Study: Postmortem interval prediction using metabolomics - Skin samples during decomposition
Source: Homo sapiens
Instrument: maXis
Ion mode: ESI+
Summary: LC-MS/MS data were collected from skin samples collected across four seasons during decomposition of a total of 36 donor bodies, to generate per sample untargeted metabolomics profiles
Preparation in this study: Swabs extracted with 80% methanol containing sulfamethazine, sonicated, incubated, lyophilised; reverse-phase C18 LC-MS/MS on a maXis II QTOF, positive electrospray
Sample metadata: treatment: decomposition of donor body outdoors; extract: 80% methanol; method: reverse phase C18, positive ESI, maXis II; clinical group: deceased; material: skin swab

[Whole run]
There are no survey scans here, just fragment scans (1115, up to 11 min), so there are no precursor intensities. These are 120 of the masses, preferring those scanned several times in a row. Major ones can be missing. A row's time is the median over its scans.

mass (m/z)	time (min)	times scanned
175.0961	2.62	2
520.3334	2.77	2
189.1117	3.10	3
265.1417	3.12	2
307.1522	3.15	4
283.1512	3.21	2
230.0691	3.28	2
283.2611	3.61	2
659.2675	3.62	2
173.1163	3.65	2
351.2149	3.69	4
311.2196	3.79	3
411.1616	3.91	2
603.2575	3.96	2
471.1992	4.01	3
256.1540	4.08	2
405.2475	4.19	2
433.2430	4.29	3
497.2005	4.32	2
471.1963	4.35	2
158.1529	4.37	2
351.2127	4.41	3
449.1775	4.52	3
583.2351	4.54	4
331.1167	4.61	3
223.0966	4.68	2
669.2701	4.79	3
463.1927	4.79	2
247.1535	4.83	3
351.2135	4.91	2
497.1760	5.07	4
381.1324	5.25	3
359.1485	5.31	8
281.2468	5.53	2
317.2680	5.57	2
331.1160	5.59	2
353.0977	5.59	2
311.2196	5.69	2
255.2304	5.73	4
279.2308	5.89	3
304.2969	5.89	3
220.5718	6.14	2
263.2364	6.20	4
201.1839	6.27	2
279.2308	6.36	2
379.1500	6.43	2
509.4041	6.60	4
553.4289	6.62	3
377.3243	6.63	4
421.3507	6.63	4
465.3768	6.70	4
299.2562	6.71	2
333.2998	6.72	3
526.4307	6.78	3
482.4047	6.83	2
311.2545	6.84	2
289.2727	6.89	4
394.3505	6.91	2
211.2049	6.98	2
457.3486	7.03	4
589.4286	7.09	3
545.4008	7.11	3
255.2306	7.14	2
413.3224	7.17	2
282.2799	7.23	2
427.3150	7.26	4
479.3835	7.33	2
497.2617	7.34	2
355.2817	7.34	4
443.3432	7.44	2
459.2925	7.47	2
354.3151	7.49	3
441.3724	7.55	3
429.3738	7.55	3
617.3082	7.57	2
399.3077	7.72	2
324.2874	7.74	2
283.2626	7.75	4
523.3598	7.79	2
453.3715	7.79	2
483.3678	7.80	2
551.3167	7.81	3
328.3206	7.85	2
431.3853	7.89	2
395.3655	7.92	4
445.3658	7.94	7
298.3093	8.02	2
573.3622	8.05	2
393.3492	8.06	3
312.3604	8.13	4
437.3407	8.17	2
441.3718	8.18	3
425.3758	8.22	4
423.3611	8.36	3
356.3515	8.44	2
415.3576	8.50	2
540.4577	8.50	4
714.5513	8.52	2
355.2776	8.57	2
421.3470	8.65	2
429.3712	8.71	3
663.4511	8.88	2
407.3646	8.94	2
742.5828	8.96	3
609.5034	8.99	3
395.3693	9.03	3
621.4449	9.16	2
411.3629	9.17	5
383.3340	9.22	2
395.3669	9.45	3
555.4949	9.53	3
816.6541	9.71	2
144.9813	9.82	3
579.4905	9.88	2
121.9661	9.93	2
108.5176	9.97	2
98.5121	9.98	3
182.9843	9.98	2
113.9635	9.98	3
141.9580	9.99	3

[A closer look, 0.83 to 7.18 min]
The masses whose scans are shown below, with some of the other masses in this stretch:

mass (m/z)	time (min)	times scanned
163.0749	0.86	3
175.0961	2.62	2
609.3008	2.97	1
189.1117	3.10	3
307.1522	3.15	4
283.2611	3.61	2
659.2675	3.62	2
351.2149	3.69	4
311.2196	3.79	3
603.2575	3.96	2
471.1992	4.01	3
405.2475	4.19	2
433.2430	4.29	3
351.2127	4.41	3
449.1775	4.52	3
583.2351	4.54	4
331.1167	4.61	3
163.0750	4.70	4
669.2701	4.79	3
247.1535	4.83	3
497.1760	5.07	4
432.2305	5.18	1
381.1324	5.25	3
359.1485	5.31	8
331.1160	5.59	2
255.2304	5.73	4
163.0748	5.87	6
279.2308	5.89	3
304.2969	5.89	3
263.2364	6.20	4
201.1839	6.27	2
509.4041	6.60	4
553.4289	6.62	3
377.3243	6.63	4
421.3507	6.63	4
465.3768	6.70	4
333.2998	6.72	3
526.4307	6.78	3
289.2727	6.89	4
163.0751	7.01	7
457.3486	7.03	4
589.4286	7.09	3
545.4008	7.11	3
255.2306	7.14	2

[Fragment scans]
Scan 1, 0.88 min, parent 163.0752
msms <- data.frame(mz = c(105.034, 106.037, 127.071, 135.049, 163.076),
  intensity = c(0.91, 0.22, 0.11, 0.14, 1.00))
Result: Ion formula C10H11O2+; adduct and structure open. Possibly formed in the source. Estimated probability 0.95.
Fragment ions: 163.076: C10H11O2+ (precursor); 105.034: C7H5O+ (loss of C3H6O)

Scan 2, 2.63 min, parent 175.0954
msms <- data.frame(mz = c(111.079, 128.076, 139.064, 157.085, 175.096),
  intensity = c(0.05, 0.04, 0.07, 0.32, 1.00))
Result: Ion C8H15O4+, likely [M+H]+ of C8H14O4; structure open. Estimated probability 0.93.
Possible structures for C8H14O4 [M+H]+ (probability): Suberic acid, O=C(O)CCCCCCC(=O)O (14%); 7-Methoxy-7-oxoheptanoic acid, COC(=O)CCCCCC(=O)O (3%); not listed (83%)
Fragment ions: 175.096: C8H15O4+ (precursor); 157.085: C8H13O3+ (loss of H2O); 111.079: C7H11O+ (loss of CH2O2 + H2O)

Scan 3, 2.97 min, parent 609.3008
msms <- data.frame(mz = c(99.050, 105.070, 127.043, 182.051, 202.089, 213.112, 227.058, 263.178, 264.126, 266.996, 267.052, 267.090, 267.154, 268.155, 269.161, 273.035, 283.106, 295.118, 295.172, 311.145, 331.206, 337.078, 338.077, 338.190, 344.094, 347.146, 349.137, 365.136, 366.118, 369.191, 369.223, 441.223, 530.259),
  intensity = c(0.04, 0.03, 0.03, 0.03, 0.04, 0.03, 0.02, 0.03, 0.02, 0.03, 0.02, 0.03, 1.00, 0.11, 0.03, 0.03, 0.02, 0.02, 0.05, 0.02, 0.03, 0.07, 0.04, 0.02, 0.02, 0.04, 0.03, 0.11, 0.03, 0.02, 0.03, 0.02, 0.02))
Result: Ion formula probably C35H41N6O2S+. Estimated probability 0.58.

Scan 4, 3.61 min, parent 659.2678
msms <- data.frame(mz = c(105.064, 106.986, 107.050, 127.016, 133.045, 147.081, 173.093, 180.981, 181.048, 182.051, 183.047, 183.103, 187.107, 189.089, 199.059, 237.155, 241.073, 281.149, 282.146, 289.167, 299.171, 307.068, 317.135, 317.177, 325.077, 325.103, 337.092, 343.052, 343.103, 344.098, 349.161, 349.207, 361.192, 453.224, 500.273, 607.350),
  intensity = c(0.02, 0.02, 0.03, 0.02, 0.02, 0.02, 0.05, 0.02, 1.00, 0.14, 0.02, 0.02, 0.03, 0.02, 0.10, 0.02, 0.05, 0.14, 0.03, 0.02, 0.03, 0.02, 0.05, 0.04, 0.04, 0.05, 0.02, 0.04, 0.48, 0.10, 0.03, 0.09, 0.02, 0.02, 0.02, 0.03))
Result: Ion formula C34H43O13+; adduct and structure open. Estimated probability 0.91.
Fragment ions: 343.103: C15H19O9+; 317.135: C25H17+; 241.073: C11H13O6+; 199.059: C9H11O5+; 181.048: C9H9O4+

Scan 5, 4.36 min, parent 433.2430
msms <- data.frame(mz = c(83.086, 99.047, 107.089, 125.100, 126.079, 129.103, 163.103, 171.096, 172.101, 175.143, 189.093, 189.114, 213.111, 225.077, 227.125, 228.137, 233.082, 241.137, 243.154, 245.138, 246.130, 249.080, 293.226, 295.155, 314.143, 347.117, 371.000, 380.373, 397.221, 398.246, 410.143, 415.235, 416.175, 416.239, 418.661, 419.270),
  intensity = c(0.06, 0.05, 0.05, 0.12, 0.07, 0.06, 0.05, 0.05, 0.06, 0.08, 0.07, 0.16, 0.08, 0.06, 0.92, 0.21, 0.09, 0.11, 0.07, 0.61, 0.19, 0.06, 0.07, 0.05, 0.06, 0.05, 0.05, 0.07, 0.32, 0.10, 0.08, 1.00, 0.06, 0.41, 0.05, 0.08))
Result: Ion formula probably C21H37O9+.
Fragment ions: 415.235: C21H35O8+ (loss of H2O); 397.221: C21H33O7+ (loss of 2 H2O); 245.138: C12H21O5+; 233.082: C13H13O4+; 225.077: C11H13O5+; 213.111: C11H17O4+; 189.114: C9H17O4+; 189.093: C12H13O2+; 83.086: C6H11+

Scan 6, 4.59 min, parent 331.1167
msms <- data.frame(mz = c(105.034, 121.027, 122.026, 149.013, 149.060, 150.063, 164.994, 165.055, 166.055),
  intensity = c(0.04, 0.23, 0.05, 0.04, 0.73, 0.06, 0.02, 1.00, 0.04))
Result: Ion C18H19O6+, likely [M+H]+ of C18H18O6; structure open. Estimated probability 0.95. Likely class: Benzene and substituted derivatives.
Possible structures for C18H18O6 [M+H]+ (probability): O=C(OCCOCCOC(=O)c1ccc(O)cc1)c1ccccc1 (in silico) (15%); O=C(OCCOCCOC(=O)c1ccccc1O)c1ccccc1 (in silico) (3%); not listed (82%)
Fragment ions: 165.055: C9H9O3+; 149.060: C9H9O2+; 121.027: C7H5O2+; 105.034: C7H5O+

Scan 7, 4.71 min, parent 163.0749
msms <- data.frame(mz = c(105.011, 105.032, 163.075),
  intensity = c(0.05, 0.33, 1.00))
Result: Ion formula C10H11O2+; adduct and structure open. Possibly formed in the source. Estimated probability 0.99.
Fragment ions: 163.075: C10H11O2+ (precursor); 105.032: C7H5O+ (loss of C3H6O)

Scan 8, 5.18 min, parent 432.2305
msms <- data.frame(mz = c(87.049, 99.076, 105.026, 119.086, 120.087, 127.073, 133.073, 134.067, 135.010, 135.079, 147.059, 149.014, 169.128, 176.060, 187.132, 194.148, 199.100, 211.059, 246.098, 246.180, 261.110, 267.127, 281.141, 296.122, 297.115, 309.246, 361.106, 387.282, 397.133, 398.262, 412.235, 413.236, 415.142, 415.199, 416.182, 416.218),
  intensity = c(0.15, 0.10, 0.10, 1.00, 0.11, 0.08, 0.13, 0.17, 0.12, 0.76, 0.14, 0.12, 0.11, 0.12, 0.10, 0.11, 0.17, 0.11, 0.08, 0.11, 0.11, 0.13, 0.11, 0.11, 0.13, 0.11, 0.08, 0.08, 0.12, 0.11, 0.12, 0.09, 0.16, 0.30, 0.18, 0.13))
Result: Ion formula probably C22H35NNaO6+. This ion alone may not settle the call. Estimated probability 0.65.
Fragment ions: 281.141: C15H21O5+; 246.098: C10H16NO6+; 187.132: C10H19O3+; 127.073: C5H12NaO2+; 119.086: C9H11+

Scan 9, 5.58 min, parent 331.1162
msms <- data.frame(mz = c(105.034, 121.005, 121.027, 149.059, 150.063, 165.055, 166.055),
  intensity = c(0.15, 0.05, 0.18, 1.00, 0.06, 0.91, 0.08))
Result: Ion C18H19O6+, likely [M+H]+ of C18H18O6; structure open. Estimated probability 0.95. Likely class: Benzene and substituted derivatives.
Possible structures for C18H18O6 [M+H]+ (probability): O=C(OCCOCCOC(=O)c1ccc(O)cc1)c1ccccc1 (in silico) (15%); O=C(OCCOCCOC(=O)c1ccccc1O)c1ccccc1 (in silico) (3%); not listed (82%)
Fragment ions: 165.055: C9H9O3+; 149.059: C9H9O2+; 121.027: C7H5O2+; 105.034: C7H5O+

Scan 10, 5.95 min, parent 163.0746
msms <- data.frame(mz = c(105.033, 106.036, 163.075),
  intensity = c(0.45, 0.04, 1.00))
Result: Ion formula C10H11O2+; adduct and structure open. Possibly formed in the source. Estimated probability 1.00.
Fragment ions: 163.075: C10H11O2+ (precursor); 105.033: C7H5O+ (loss of C3H6O)

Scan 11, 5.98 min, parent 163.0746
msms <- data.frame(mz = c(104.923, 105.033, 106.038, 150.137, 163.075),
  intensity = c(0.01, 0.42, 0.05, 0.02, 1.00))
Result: Ion formula C10H11O2+; adduct and structure open. Possibly formed in the source. Estimated probability 0.95.
Fragment ions: 163.075: C10H11O2+ (precursor); 105.033: C7H5O+ (loss of C3H6O)

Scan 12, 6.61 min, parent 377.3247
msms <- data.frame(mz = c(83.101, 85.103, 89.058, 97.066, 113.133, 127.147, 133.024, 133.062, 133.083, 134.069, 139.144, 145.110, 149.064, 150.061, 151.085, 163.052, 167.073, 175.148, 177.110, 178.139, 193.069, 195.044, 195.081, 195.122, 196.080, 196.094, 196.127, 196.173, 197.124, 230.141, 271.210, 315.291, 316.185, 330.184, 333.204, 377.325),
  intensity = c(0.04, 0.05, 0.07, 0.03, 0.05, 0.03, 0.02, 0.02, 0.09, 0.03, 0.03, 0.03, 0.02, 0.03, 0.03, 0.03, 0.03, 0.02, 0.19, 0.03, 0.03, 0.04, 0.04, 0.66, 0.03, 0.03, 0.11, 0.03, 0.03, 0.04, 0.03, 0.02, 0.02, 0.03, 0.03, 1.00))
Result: Ion C21H45O5+, likely [M+H]+ of C21H44O5; structure open. Estimated probability 0.90. Likely class: Organooxygen compounds.
Possible structures for C21H44O5 [M+H]+ (probability): 2-[2-[2-(2-tridecoxyethoxy)ethoxy]ethoxy]ethanol, CCCCCCCCCCCCCOCCOCCOCCOCCO (38%); 1-[2-[2-[2-(2-hexoxyethoxy)ethoxy]ethoxy]ethoxy]heptane, CCCCCCCOCCOCCOCCOCCOCCCCCC (7%); 1-[2-[2-[2-(2-pentoxyethoxy)ethoxy]ethoxy]ethoxy]octane, CCCCCCCCOCCOCCOCCOCCOCCCCC (6%); 2-[2-[2-(2-tridecan-5-yloxyethoxy)ethoxy]ethoxy]ethanol, CCCCCCCCC(CCCC)OCCOCCOCCOCCO (4%); 2-[2-[2-(2-tridecan-6-yloxyethoxy)ethoxy]ethoxy]ethanol, CCCCCCCC(CCCCC)OCCOCCOCCOCCO (3%); not listed (42%)
Fragment ions: 377.325: C21H45O5+ (precursor); 195.122: C8H19O5+; 127.147: C9H19+; 113.133: C8H17+; 97.066: C6H9O+

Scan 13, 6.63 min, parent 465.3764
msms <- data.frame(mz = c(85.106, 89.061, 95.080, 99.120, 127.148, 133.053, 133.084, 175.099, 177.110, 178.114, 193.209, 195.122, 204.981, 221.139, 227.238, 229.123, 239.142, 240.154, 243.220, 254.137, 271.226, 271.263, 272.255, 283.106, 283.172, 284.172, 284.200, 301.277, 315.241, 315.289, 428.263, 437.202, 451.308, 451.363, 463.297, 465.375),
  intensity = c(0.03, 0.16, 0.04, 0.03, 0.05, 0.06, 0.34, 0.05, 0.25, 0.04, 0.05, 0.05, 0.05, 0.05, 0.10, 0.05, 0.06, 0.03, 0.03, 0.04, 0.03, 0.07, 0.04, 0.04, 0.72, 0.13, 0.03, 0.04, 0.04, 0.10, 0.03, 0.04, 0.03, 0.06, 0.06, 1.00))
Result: Ion C25H53O7+, likely [M+H]+ of C25H52O7; structure open. Estimated probability 0.93. Likely class: Organooxygen compounds.
Possible structures for C25H52O7 [M+H]+ (probability): CCCCCCCCCCCCCOCCOCCOCCOCCOCCOCCO (21%); CC(C)CCCCCCCCCCOCCOCCOCCOCCOCCOCCO (12%); not listed (67%)
Fragment ions: 465.375: C25H53O7+ (precursor); 451.363: C24H51O7+ (loss of CH2); 315.289: C19H39O3+; 283.172: C12H27O7+; 271.263: C17H35O2+; 227.238: C15H31O+; 195.122: C8H19O5+; 127.148: C9H19+

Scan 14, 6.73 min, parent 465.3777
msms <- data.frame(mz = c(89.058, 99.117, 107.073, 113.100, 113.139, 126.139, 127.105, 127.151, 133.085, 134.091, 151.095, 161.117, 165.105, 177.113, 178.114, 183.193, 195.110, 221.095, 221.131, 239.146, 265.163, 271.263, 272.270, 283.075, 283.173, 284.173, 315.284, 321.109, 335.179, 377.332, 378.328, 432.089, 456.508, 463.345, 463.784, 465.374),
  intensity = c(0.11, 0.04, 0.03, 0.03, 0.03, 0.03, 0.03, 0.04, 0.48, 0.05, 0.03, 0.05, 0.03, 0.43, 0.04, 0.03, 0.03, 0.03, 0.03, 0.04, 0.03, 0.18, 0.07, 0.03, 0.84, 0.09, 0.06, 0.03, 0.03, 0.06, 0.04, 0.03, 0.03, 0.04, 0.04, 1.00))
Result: Ion C25H53O7+, likely [M+H]+ of C25H52O7; structure open. Estimated probability 0.94. Likely class: Organooxygen compounds.
Possible structures for C25H52O7 [M+H]+ (probability): CCCCCCCCCCCCCOCCOCCOCCOCCOCCOCCO (21%); CC(C)CCCCCCCCCCOCCOCCOCCOCCOCCOCCO (12%); not listed (67%)
Fragment ions: 465.374: C25H53O7+ (precursor); 283.173: C12H27O7+; 271.263: C17H35O2+; 161.117: C8H17O3+; 99.117: C7H15+

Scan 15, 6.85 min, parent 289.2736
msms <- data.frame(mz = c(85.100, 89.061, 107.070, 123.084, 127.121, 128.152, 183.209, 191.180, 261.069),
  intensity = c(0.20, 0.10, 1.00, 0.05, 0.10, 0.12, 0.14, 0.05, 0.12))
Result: Ion C17H37O3+, likely [M+H]+ of C17H36O3; structure open. Estimated probability 0.92.
Possible structures for C17H36O3 [M+H]+ (probability): 2-(2-tridecoxyethoxy)ethanol, CCCCCCCCCCCCCOCCOCCO (11%); not listed (89%)
Fragment ions: 191.180: C14H23+; 183.209: C13H27+; 107.070: C4H11O3+; 85.100: C6H13+

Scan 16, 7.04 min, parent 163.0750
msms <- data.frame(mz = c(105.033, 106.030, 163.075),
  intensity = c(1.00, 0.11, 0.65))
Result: Ion formula C10H11O2+; adduct and structure open. Estimated probability 1.00.
Possible structures (probability): Allyl benzoate, C=CCOC(=O)c1ccccc1 as [M+H]+ (38%); Benzoylacetone, CC(=O)CC(=O)c1ccccc1 as [M+H]+ (11%); 3-hydroxypropyl benzoate, O=C(OCCCO)c1ccccc1 as [M+H-H2O]+ (6%); not listed (45%)
Fragment ions: 163.075: C10H11O2+ (precursor); 105.033: C7H5O+ (loss of C3H6O)

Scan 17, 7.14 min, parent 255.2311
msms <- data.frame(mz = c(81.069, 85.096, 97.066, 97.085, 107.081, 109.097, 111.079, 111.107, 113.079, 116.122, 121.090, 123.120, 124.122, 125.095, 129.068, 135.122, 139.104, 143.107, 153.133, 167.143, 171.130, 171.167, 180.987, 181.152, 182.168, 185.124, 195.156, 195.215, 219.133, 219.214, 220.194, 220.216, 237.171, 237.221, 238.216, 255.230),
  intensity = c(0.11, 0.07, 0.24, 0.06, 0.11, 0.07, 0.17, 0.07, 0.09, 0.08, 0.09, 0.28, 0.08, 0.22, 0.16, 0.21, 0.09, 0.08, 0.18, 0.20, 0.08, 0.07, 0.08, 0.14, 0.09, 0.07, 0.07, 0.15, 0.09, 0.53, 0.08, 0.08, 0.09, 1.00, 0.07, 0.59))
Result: Ion formula C16H31O2+; adduct and structure open. Estimated probability 0.97.
Fragment ions: 255.230: C16H31O2+ (precursor); 237.221: C16H29O+ (loss of H2O); 167.143: C11H19O+ (loss of C5H12O); 143.107: C8H15O2+; 125.095: C8H13O+; 111.079: C7H11O+; 97.066: C6H9O+; 81.069: C6H9+

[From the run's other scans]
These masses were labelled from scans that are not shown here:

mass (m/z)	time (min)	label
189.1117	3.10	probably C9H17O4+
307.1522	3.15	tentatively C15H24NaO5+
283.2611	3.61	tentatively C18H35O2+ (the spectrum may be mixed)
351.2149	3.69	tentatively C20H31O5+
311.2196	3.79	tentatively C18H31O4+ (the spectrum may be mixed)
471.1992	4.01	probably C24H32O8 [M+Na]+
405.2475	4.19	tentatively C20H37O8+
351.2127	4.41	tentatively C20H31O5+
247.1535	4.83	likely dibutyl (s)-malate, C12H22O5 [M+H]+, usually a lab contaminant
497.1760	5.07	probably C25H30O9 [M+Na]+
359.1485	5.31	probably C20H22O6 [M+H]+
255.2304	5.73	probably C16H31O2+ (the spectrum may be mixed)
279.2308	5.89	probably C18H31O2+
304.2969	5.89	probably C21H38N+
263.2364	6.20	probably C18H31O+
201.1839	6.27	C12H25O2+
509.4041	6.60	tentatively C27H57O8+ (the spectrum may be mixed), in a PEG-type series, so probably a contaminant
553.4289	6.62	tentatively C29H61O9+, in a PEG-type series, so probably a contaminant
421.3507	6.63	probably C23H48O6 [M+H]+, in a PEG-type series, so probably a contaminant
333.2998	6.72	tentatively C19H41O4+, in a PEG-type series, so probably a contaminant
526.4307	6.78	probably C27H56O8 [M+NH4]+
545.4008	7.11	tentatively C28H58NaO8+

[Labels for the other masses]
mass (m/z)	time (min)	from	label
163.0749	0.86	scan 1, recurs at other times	C10H11O2+ (perhaps background, or a peak's tail)
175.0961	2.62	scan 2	probably C8H14O4 [M+H]+
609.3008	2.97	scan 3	tentatively C35H41N6O2S+
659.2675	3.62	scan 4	C34H43O13+
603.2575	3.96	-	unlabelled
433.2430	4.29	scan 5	tentatively C21H37O9+
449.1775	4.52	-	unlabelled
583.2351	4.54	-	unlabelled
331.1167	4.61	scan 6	probably C18H18O6 [M+H]+
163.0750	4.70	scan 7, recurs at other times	C10H11O2+ (perhaps background, or a peak's tail)
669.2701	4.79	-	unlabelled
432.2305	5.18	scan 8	tentatively C22H35NNaO6+
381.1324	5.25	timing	probably [M+Na]+ of the molecule that gives 359.1485 (C20H22O6)
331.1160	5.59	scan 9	probably C18H18O6 [M+H]+
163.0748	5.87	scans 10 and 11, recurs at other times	C10H11O2+ (perhaps background, or a peak's tail)
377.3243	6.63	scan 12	probably C21H44O5 [M+H]+, in a PEG-type series, so probably a contaminant
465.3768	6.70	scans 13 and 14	probably C25H52O7 [M+H]+, in a PEG-type series, so probably a contaminant
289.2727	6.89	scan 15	probably C17H36O3 [M+H]+, in a PEG-type series, so probably a contaminant
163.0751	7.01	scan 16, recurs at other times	C10H11O2+ (perhaps background, or a peak's tail)
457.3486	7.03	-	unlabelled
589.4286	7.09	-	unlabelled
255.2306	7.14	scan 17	C16H31O2+

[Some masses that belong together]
- At 5.31 min, 2 masses probably come from one molecule, C20H22O6: 359.1485 [M+H]+ and 381.1324 [M+Na]+.